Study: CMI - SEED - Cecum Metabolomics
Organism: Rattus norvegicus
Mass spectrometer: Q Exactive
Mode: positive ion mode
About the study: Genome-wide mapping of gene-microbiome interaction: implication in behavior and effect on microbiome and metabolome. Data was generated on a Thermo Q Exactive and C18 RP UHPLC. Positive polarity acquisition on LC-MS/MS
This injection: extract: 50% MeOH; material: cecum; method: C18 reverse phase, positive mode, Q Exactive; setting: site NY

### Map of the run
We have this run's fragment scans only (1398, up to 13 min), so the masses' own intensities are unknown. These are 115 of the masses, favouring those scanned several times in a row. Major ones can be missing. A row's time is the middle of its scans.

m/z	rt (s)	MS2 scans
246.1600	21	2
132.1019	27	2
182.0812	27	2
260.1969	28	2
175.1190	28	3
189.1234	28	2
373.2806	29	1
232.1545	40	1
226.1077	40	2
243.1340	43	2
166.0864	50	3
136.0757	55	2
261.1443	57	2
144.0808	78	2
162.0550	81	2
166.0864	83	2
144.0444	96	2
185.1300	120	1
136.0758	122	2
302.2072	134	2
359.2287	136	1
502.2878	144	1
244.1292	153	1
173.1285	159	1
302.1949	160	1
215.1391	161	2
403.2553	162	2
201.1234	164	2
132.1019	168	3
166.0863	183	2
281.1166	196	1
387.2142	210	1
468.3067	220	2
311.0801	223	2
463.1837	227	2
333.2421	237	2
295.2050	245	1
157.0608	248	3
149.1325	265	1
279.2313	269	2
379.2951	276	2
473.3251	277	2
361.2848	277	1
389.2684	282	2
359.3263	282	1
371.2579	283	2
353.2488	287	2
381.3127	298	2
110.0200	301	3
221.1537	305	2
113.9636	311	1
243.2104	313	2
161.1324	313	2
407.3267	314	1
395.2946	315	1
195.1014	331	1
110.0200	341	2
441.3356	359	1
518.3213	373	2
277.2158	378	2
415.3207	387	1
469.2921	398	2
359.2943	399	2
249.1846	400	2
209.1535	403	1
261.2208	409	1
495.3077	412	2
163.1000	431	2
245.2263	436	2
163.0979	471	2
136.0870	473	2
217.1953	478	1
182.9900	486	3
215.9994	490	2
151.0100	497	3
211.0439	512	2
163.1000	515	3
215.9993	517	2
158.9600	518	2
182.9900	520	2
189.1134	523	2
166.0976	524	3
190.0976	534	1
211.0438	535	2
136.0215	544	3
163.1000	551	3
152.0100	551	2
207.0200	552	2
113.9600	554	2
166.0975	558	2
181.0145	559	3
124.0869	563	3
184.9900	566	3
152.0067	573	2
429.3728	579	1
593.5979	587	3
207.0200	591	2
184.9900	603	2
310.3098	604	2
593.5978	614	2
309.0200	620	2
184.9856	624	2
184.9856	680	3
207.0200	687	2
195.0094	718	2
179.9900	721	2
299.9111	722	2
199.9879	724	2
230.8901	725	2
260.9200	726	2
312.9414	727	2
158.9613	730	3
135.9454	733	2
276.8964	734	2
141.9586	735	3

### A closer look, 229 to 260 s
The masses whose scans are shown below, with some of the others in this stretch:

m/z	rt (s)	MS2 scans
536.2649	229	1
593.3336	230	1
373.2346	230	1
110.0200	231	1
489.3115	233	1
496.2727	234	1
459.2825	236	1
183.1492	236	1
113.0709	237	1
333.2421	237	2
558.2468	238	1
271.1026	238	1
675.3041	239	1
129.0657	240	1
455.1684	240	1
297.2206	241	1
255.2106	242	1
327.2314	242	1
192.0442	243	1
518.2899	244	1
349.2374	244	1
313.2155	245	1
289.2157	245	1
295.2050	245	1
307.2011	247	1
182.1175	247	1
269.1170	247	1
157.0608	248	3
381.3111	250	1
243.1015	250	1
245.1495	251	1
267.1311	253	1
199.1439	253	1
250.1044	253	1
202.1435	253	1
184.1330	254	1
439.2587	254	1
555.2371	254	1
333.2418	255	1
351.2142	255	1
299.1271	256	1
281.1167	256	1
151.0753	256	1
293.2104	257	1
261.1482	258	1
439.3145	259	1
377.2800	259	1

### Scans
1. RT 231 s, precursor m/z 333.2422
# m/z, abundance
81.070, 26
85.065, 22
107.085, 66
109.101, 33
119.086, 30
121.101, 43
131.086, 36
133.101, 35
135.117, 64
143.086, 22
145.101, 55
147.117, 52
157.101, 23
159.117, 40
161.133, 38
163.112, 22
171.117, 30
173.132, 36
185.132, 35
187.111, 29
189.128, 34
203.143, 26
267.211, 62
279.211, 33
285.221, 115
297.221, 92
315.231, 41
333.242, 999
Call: Tentatively Alfaxalone, CC(=O)C1CCC2C3CCC4CC(O)CCC4(C)C3C(=O)CC12C or a related isomer (C21H32O3, [M+H]+). (p = 0.63). Class: Steroids and steroid derivatives.
Annotated peaks:
  81.070 = C6H9+
  85.065 = C5H9O+
  107.085 = C8H11+
  109.101 = C8H13+
  119.086 = C9H11+
  121.101 = C9H13+
  131.086 = C10H11+
  133.101 = C10H13+
  135.117 = C10H15+ (C11H18O3 lost)
  143.086 = C11H11+ (C10H22O3 lost)
  145.101 = C11H13+ (C10H20O3 lost)
  147.117 = C11H15+ (C10H18O3 lost)
  157.101 = C12H13+ (C9H20O3 lost)
  159.117 = C12H15+ (C9H18O3 lost)
  161.133 = C12H17+ (C9H16O3 lost)
  163.112 = C11H15O+ (C10H18O2 lost)
  171.117 = C13H15+ (C8H18O3 lost)
  173.132 = C13H17+ (C8H16O3 lost)
  185.132 = C14H17+ (C7H16O3 lost)
  187.111 = C13H15O+ (C8H18O2 lost)
  189.128 = C13H17O+ (C8H16O2 lost)
  203.143 = C14H19O+ (C7H14O2 lost)
  267.211 = C20H27+
  279.211 = C21H27+ (3 H2O lost)
  285.221 = C20H29O+ (CH4O2 lost)
  297.221 = C21H29O+ (2 H2O lost)
  315.231 = C21H31O2+ (H2O lost)
  333.242 = C21H33O3+ precursor
Ranked candidates for C21H32O3 [M+H]+:
  Alfaxalone, CC(=O)C1CCC2C3CCC4CC(O)CCC4(C)C3C(=O)CC12C, p=0.47
  CC(=O)C1CCC2C3CCC4CC(O)CCC4(C)C3C3OC3C12C, p=0.06
  not listed, p=0.47

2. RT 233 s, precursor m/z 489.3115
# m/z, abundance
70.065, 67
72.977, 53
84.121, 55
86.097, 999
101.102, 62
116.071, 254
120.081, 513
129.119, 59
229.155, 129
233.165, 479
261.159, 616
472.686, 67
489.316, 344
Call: By mass alone: 120.081 C8H10N+, 116.071 C5H10NO2+, 86.097 C5H12N+, 70.065 C4H8N+. Ranked ion formulas (unconfirmed): C31H41N2O3+, score 0.27. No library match.

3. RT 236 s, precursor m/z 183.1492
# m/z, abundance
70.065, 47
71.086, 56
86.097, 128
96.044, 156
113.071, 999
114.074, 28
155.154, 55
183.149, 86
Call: Ion formula C10H19N2O+; adduct and structure open. (p = 1.00).
Annotated peaks:
  70.065 = C4H8N+ (C6H11NO lost)
  71.086 = C5H11+ (C5H8N2O lost)
  86.097 = C5H12N+ (C5H7NO lost)
  96.044 = C5H6NO+ (C5H13N lost)
  113.071 = C5H9N2O+ (C5H10 lost)
  155.154 = C9H19N2+ (CO lost)
  183.149 = C10H19N2O+ precursor

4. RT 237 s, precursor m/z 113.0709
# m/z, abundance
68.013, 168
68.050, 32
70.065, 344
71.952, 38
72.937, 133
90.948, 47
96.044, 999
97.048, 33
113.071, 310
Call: Ion formula C5H9N2O+; adduct and structure open. (p = 1.00).
Annotated peaks:
  68.013 = C3H2NO+ (C2H7N lost)
  70.065 = C4H8N+ (HNCO lost)
  96.044 = C5H6NO+ (NH3 lost)
  113.071 = C5H9N2O+ precursor

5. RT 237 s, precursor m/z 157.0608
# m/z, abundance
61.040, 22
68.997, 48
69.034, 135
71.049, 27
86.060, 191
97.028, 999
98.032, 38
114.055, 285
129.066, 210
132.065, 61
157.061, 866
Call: Ion formula C6H9N2O3+; adduct and structure open. (p = 1.00). Class: Diazines. May be an in-source fragment.
Annotated peaks:
  68.997 = C3HO2+ (C3H8N2O lost)
  69.034 = C4H5O+ (C2H4N2O2 lost)
  86.060 = C4H8NO+ (C2HNO2 lost)
  97.028 = C5H5O2+ (CH4N2O lost)
  114.055 = C5H8NO2+ (HNCO lost)
  129.066 = C5H9N2O2+ (CO lost)
  157.061 = C6H9N2O3+ precursor

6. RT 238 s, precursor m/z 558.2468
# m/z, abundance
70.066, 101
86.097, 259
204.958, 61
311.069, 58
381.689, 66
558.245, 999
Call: By mass alone: 86.097 C5H12N+, 70.066 C4H8N+. No confident formula. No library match.

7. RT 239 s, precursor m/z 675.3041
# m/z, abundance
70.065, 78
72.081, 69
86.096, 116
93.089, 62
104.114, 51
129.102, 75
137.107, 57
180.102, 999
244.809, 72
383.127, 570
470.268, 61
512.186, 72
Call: By mass alone: 137.107 C8H13N2+, 86.096 C5H12N+, 72.081 C4H10N+, 70.065 C4H8N+. No confident formula. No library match.

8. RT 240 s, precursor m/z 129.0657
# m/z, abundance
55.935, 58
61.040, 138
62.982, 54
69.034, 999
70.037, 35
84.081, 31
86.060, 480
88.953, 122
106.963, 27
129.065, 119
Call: Ion formula C5H9N2O2+; adduct and structure open. May be an in-source fragment. (p = 1.00).
Annotated peaks:
  69.034 = C4H5O+ (CH4N2O lost)
  86.060 = C4H8NO+ (HNCO lost)
  129.065 = C5H9N2O2+ precursor

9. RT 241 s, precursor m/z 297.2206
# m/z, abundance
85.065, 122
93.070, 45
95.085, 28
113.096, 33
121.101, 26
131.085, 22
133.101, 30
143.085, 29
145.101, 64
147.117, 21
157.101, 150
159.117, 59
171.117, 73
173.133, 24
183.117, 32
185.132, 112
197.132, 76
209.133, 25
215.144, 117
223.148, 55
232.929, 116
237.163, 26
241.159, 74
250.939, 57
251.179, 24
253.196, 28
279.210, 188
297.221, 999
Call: Appears at about the same time as scan 1, and the two masses fit one molecule, C21H32O3, as [M+H]+ there and [M+H-2H2O]+ here. The ion is then C21H29O+.
Annotated peaks:
  85.065 = C5H9O+
  93.070 = C7H9+
  95.085 = C7H11+
  113.096 = C7H13O+ (C14H16 lost)
  121.101 = C9H13+ (C12H16O lost)
  131.085 = C10H11+ (C11H18O lost)
  133.101 = C10H13+ (C11H16O lost)
  143.085 = C11H11+ (C10H18O lost)
  145.101 = C11H13+ (C10H16O lost)
  147.117 = C11H15+ (C10H14O lost)
  157.101 = C12H13+ (C9H16O lost)
  159.117 = C12H15+ (C9H14O lost)
  171.117 = C13H15+ (C8H14O lost)
  173.133 = C13H17+ (C8H12O lost)
  183.117 = C14H15+ (C7H14O lost)
  185.132 = C14H17+ (C7H12O lost)
  197.132 = C15H17+ (C6H12O lost)
  209.133 = C16H17+ (C5H12O lost)
  215.144 = C15H19O+ (C6H10 lost)
  223.148 = C17H19+ (C4H10O lost)
  237.163 = C18H21+ (C3H8O lost)
  241.159 = C17H21O+ (C4H8 lost)
  251.179 = C19H23+ (C2H6O lost)
  253.196 = C19H25+ (C2H4O lost)
  279.210 = C21H27+ (H2O lost)
  297.221 = C21H29O+ precursor

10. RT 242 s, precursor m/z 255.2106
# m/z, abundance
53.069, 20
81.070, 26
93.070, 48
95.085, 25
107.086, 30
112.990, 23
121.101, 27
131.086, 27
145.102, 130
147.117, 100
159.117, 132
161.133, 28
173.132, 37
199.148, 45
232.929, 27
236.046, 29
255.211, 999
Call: Ion formula C19H27+; adduct and structure open. (p = 1.00). Class: Steroids and steroid derivatives.
Annotated peaks:
  81.070 = C6H9+ (C13H18 lost)
  93.070 = C7H9+ (C12H18 lost)
  95.085 = C7H11+ (C12H16 lost)
  107.086 = C8H11+ (C11H16 lost)
  121.101 = C9H13+ (C10H14 lost)
  131.086 = C10H11+ (C9H16 lost)
  145.102 = C11H13+ (C8H14 lost)
  147.117 = C11H15+ (C8H12 lost)
  159.117 = C12H15+ (C7H12 lost)
  161.133 = C12H17+ (C7H10 lost)
  173.132 = C13H17+ (C6H10 lost)
  199.148 = C15H19+ (C4H8 lost)
  255.211 = C19H27+ precursor

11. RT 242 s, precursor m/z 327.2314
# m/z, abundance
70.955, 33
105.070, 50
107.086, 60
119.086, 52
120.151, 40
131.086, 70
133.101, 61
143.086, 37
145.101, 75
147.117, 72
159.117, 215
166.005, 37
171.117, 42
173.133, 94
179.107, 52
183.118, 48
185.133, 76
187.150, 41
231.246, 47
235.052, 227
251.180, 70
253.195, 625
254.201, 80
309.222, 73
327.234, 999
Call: Ion formula C22H31O2+; adduct and structure open. (p = 0.99). Class: Steroids and steroid derivatives.
Annotated peaks:
  105.070 = C8H9+
  107.086 = C8H11+
  119.086 = C9H11+
  131.086 = C10H11+ (C12H20O2 lost)
  133.101 = C10H13+ (C12H18O2 lost)
  143.086 = C11H11+ (C11H20O2 lost)
  145.101 = C11H13+ (C11H18O2 lost)
  147.117 = C11H15+ (C11H16O2 lost)
  159.117 = C12H15+ (C10H16O2 lost)
  171.117 = C13H15+ (C9H16O2 lost)
  173.133 = C13H17+ (C9H14O2 lost)
  179.107 = C11H15O2+ (C11H16 lost)
  185.133 = C14H17+ (C8H14O2 lost)
  251.180 = C19H23+ (C3H8O2 lost)
  253.195 = C19H25+ (C3H6O2 lost)
  309.222 = C22H29O+ (H2O lost)
  327.234 = C22H31O2+ precursor

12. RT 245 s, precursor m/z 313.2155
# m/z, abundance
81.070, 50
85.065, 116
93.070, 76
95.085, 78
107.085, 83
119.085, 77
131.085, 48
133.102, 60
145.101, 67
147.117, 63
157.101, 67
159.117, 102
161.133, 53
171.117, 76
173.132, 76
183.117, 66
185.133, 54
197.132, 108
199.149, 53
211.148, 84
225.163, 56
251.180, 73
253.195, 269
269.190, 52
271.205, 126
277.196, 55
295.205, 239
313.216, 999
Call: Ion formula C21H29O2+; adduct and structure open. (p = 1.00).
Annotated peaks:
  81.070 = C6H9+
  85.065 = C5H9O+
  93.070 = C7H9+
  95.085 = C7H11+
  107.085 = C8H11+
  119.085 = C9H11+ (C12H18O2 lost)
  131.085 = C10H11+ (C11H18O2 lost)
  133.102 = C10H13+ (C11H16O2 lost)
  145.101 = C11H13+ (C10H16O2 lost)
  147.117 = C11H15+ (C10H14O2 lost)
  157.101 = C12H13+ (C9H16O2 lost)
  159.117 = C12H15+ (C9H14O2 lost)
  161.133 = C12H17+ (C9H12O2 lost)
  171.117 = C13H15+ (C8H14O2 lost)
  173.132 = C13H17+ (C8H12O2 lost)
  183.117 = C14H15+ (C7H14O2 lost)
  185.133 = C14H17+ (C7H12O2 lost)
  197.132 = C15H17+ (C6H12O2 lost)
  199.149 = C15H19+ (C6H10O2 lost)
  211.148 = C16H19+ (C5H10O2 lost)
  225.163 = C17H21+ (C4H8O2 lost)
  251.180 = C19H23+ (C2H6O2 lost)
  253.195 = C19H25+ (C2H4O2 lost)
  269.190 = C19H25O+ (C2H4O lost)
  271.205 = C19H27O+ (C2H2O lost)
  277.196 = C21H25+ (2 H2O lost)
  295.205 = C21H27O+ (H2O lost)
  313.216 = C21H29O2+ precursor

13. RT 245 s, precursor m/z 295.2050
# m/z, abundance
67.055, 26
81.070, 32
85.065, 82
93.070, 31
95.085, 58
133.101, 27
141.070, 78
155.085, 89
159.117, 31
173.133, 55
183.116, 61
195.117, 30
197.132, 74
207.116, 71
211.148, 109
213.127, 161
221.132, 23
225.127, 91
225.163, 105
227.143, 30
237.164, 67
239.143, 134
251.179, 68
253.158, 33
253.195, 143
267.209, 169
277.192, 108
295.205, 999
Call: Ion formula C21H27O+; adduct and structure open. (p = 0.92).
Annotated peaks:
  67.055 = C5H7+
  81.070 = C6H9+
  85.065 = C5H9O+
  93.070 = C7H9+
  95.085 = C7H11+
  133.101 = C10H13+ (C11H14O lost)
  141.070 = C11H9+ (C10H18O lost)
  155.085 = C12H11+ (C9H16O lost)
  159.117 = C12H15+ (C9H12O lost)
  173.133 = C13H17+ (C8H10O lost)
  183.116 = C14H15+ (C7H12O lost)
  195.117 = C15H15+ (C6H12O lost)
  197.132 = C15H17+ (C6H10O lost)
  207.116 = C16H15+ (C5H12O lost)
  211.148 = C16H19+ (C5H8O lost)
  213.127 = C15H17O+ (C6H10 lost)
  221.132 = C17H17+ (C4H10O lost)
  225.127 = C16H17O+ (C5H10 lost)
  225.163 = C17H21+ (C4H6O lost)
  227.143 = C16H19O+ (C5H8 lost)
  237.164 = C18H21+ (C3H6O lost)
  239.143 = C17H19O+ (C4H8 lost)
  251.179 = C19H23+ (C2H4O lost)
  253.158 = C18H21O+ (C3H6 lost)
  253.195 = C19H25+ (C2H2O lost)
  295.205 = C21H27O+ precursor

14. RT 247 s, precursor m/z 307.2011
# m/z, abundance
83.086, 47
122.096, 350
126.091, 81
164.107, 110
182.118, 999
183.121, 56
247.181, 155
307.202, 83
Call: Tentative composition C17H27N2O3+. (p = 0.51).
Annotated peaks:
  83.086 = C6H11+
  122.096 = C8H12N+ (C9H15NO3 lost)
  126.091 = C7H12NO+ (C10H15NO2 lost)
  164.107 = C10H14NO+ (C7H13NO2 lost)
  182.118 = C10H16NO2+ (C7H11NO lost)
  247.181 = C15H23N2O+ (C2H4O2 lost)
  307.202 = C17H27N2O3+ precursor

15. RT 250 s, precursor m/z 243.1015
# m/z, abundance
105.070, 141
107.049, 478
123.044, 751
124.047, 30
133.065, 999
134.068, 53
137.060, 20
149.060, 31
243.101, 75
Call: [M+H]+ of Equol (C15H14O3); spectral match. c1(C2COc3cc(O)ccc3C2)ccc(O)cc1. (Phenylpropanoids and polyketides > Isoflavonoids).
Annotated peaks:
  105.070 = C8H9+ (C7H6O3 lost)
  107.049 = C7H7O+ hydroxybenzyl
  123.044 = C7H7O2+ (C8H8O lost)
  133.065 = C9H9O+ (C6H6O2 lost)
  137.060 = C8H9O2+ (C7H6O lost)
  149.060 = C9H9O2+ (piece *C1COc2cc(O)ccc2C1)
  243.101 = C15H15O3+ precursor

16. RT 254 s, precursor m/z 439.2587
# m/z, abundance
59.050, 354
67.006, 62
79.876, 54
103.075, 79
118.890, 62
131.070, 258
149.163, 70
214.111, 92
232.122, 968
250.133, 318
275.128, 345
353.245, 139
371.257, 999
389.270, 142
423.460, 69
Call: By mass alone: 131.070 C6H11O3+, 103.075 C5H11O2+, 59.050 C3H7O+. No confident formula. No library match.

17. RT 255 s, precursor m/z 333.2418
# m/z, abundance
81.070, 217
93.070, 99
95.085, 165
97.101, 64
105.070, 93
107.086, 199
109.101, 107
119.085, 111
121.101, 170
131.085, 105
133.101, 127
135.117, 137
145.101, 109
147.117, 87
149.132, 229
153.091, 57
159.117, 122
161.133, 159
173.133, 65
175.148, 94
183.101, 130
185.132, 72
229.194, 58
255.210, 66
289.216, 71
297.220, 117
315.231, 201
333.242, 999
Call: Ion formula C21H33O3+; adduct and structure open. (p = 1.00).
Annotated peaks:
  81.070 = C6H9+
  93.070 = C7H9+
  95.085 = C7H11+
  97.101 = C7H13+
  105.070 = C8H9+
  107.086 = C8H11+
  109.101 = C8H13+
  119.085 = C9H11+
  121.101 = C9H13+
  131.085 = C10H11+
  133.101 = C10H13+
  135.117 = C10H15+ (C11H18O3 lost)
  145.101 = C11H13+ (C10H20O3 lost)
  147.117 = C11H15+ (C10H18O3 lost)
  149.132 = C11H17+ (C10H16O3 lost)
  153.091 = C9H13O2+ (C12H20O lost)
  159.117 = C12H15+ (C9H18O3 lost)
  161.133 = C12H17+ (C9H16O3 lost)
  173.133 = C13H17+ (C8H16O3 lost)
  175.148 = C13H19+ (C8H14O3 lost)
  183.101 = C10H15O3+ (C11H18 lost)
  185.132 = C14H17+ (C7H16O3 lost)
  229.194 = C17H25+ (C4H8O3 lost)
  255.210 = C19H27+ (C2H6O3 lost)
  289.216 = C19H29O2+ (C2H4O lost)
  315.231 = C21H31O2+ (H2O lost)
  333.242 = C21H33O3+ precursor

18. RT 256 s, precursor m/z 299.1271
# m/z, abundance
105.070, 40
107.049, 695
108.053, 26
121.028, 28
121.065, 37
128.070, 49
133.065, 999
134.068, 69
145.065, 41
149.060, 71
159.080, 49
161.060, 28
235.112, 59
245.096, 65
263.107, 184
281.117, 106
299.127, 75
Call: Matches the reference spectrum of Enterolactone. Formula C18H18O4, ion [M+H]+, structure O=C1OCC(Cc2cccc(O)c2)C1Cc1cccc(O)c1.
Annotated peaks:
  105.070 = C8H9+ (C10H10O4 lost)
  107.049 = C7H7O+ (piece *Cc1cccc(O)c1)
  121.028 = C7H5O2+ (C11H14O2 lost)
  121.065 = C8H9O+ (C10H10O3 lost)
  133.065 = C9H9O+ (C9H10O3 lost)
  145.065 = C10H9O+ (C8H10O3 lost)
  149.060 = C9H9O2+ (C9H10O2 lost)
  159.080 = C11H11O+ (C7H8O3 lost)
  161.060 = C10H9O2+ (C8H10O2 lost)
  235.112 = C17H15O+ (CH2O2 + H2O lost)
  245.096 = C18H13O+ (3 H2O lost)
  263.107 = C18H15O2+ (2 H2O lost)
  281.117 = C18H17O3+ (H2O lost)
  299.127 = C18H19O4+ precursor

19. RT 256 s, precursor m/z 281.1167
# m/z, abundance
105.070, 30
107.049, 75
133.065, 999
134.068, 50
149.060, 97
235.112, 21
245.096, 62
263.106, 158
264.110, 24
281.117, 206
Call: Comes out with scan 18, and the two masses fit one molecule, C18H18O4, as [M+H]+ there and [M+H-H2O]+ here. So this ion is probably C18H17O3+.
Annotated peaks:
  107.049 = C7H7O+ (C11H10O2 lost)
  133.065 = C9H9O+ (C9H8O2 lost)
  149.060 = C9H9O2+ (C9H8O lost)
  245.096 = C18H13O+ (2 H2O lost)
  263.106 = C18H15O2+ (H2O lost)
  281.117 = C18H17O3+ precursor

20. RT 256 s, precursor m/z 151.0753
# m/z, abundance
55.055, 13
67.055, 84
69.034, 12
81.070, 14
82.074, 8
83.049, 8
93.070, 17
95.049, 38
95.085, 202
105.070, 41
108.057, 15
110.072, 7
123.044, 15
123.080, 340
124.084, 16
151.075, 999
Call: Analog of 4-Methylcatechol (Cc1ccc(O)c(O)c1); mass difference +26.0157, +C2H2. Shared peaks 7, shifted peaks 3. That gives C9H10O2 ([M+H]+). Reads as C2H2 more (two carbons and a double bond). Treat the relationship as a lead only.
Annotated peaks:
  55.055 = C4H7+ (C5H4O2 lost)
  67.055 = C5H7+ (C4H4O2 lost)
  69.034 = C4H5O+ (C5H6O lost)
  81.070 = C6H9+ (C3H2O2 lost)
  83.049 = C5H7O+ (C4H4O lost)
  93.070 = C7H9+ (C2H2O2 lost)
  95.049 = C6H7O+ (C3H4O lost)
  95.085 = C7H11+ (C2O2 lost)
  105.070 = C8H9+ (CH2O2 lost)
  123.080 = C8H11O+ (CO lost)
  151.075 = C9H11O2+ precursor

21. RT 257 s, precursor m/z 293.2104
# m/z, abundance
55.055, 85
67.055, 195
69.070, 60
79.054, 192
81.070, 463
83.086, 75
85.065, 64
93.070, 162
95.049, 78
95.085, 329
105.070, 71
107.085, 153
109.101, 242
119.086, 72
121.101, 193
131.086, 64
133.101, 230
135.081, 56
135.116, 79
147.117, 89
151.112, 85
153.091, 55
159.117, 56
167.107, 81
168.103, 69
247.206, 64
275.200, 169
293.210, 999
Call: Ion formula C18H29O3+; adduct and structure open. (p = 1.00). Class: Fatty Acyls.
Annotated peaks:
  55.055 = C4H7+
  67.055 = C5H7+
  69.070 = C5H9+
  79.054 = C6H7+
  81.070 = C6H9+
  83.086 = C6H11+
  85.065 = C5H9O+
  93.070 = C7H9+
  95.049 = C6H7O+ (C12H22O2 lost)
  95.085 = C7H11+ (C11H18O3 lost)
  105.070 = C8H9+ (C10H20O3 lost)
  107.085 = C8H11+ (C10H18O3 lost)
  109.101 = C8H13+ (C10H16O3 lost)
  119.086 = C9H11+ (C9H18O3 lost)
  121.101 = C9H13+ (C9H16O3 lost)
  131.086 = C10H11+ (C8H18O3 lost)
  133.101 = C10H13+ (C8H16O3 lost)
  135.081 = C9H11O+ (C9H18O2 lost)
  135.116 = C10H15+ (C8H14O3 lost)
  147.117 = C11H15+ (C7H14O3 lost)
  151.112 = C10H15O+ (C8H14O2 lost)
  153.091 = C9H13O2+ (C9H16O lost)
  159.117 = C12H15+ (C6H14O3 lost)
  167.107 = C10H15O2+ (C8H14O lost)
  247.206 = C17H27O+ (CH2O2 lost)
  275.200 = C18H27O2+ (H2O lost)
  293.210 = C18H29O3+ precursor

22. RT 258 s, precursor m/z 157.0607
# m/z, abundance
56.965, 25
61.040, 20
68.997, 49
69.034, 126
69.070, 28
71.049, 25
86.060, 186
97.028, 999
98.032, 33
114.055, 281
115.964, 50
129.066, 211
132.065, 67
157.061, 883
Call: Ion formula C6H9N2O3+; adduct and structure open. (p = 1.00). Class: Diazines. May be an in-source fragment.
Annotated peaks:
  68.997 = C3HO2+ (C3H8N2O lost)
  69.034 = C4H5O+ (C2H4N2O2 lost)
  86.060 = C4H8NO+ (C2HNO2 lost)
  97.028 = C5H5O2+ (CH4N2O lost)
  114.055 = C5H8NO2+ (HNCO lost)
  129.066 = C5H9N2O2+ (CO lost)
  157.061 = C6H9N2O3+ precursor

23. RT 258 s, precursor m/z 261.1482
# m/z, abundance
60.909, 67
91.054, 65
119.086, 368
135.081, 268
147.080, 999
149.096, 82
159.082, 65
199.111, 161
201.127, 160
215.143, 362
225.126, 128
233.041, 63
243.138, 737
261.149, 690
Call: Ion formula C16H21O3+; adduct and structure open. (p = 1.00).
Annotated peaks:
  91.054 = C7H7+ (C9H14O3 lost)
  119.086 = C9H11+ (C7H10O3 lost)
  135.081 = C9H11O+ (C7H10O2 lost)
  147.080 = C10H11O+ (C6H10O2 lost)
  149.096 = C10H13O+ (C6H8O2 lost)
  199.111 = C14H15O+ (C2H6O2 lost)
  201.127 = C14H17O+ (C2H4O2 lost)
  215.143 = C15H19O+ (CH2O2 lost)
  225.126 = C16H17O+ (2 H2O lost)
  243.138 = C16H19O2+ (H2O lost)
  261.149 = C16H21O3+ precursor

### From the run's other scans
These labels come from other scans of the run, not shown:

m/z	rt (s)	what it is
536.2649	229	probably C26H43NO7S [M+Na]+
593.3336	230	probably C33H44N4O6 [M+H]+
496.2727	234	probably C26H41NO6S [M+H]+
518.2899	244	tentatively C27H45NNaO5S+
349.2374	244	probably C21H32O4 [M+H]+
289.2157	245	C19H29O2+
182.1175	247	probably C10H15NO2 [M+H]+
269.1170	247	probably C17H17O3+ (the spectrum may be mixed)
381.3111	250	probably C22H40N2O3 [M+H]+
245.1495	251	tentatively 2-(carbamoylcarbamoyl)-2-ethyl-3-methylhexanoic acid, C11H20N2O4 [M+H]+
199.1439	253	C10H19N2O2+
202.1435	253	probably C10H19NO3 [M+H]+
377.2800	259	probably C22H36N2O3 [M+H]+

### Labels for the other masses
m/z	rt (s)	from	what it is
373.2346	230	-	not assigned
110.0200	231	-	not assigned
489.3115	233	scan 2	not assigned
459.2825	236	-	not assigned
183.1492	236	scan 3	C10H19N2O+
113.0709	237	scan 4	C5H9N2O+
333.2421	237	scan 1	tentatively Alfaxalone or an isomer, C21H32O3 [M+H]+
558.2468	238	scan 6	not assigned
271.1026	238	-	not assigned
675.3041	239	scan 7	not assigned
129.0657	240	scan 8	C5H9N2O2+
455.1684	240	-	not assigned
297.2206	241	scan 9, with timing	probably [M+H-2H2O]+ of the molecule that gives 333.2421 (tentatively Alfaxalone or an isomer)
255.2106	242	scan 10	C19H27+
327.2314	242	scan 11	C22H31O2+
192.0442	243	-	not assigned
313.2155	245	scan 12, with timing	probably [M+H-2H2O]+ of the molecule that gives 349.2374 (C21H32O4)
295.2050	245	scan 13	C21H27O+
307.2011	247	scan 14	tentatively C17H27N2O3+
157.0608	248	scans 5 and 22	C6H9N2O3+
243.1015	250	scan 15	putatively Equol, C15H14O3 [M+H]+
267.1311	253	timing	probably [M+Na]+ of the molecule that gives 245.1495 (C11H20N2O4)
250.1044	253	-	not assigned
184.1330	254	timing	probably [M+H-H2O]+ of the molecule that gives 202.1435 (C10H19NO3)
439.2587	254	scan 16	not assigned
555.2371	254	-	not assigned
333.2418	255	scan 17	C21H33O3+
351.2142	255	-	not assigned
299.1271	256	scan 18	putatively Enterolactone, C18H18O4 [M+H]+
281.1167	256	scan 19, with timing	probably [M+H-H2O]+ of the molecule that gives 299.1271 (putatively Enterolactone)
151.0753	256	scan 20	probably C9H10O2 [M+H]+
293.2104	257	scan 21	C18H29O3+
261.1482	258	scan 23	C16H21O3+
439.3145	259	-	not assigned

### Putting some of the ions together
- At 237 s, 2 masses probably come from one molecule, tentatively Alfaxalone or an isomer (C21H32O3): 333.2421 [M+H]+ and 297.2206 [M+H-2H2O]+.
- At 244 s, 2 masses probably come from one molecule, C21H32O4: 349.2374 [M+H]+ and 313.2155 [M+H-2H2O]+.
- At 251 s, 2 masses probably come from one molecule, tentatively 2-(carbamoylcarbamoyl)-2-ethyl-3-methylhexanoic acid (C11H20N2O4): 245.1495 [M+H]+ and 267.1311 [M+Na]+.
- At 253 s, 2 masses probably come from one molecule, C10H19NO3: 202.1435 [M+H]+ and 184.1330 [M+H-H2O]+.
- At 256 s, 2 masses probably come from one molecule, putatively Enterolactone (C18H18O4): 299.1271 [M+H]+ and 281.1167 [M+H-H2O]+.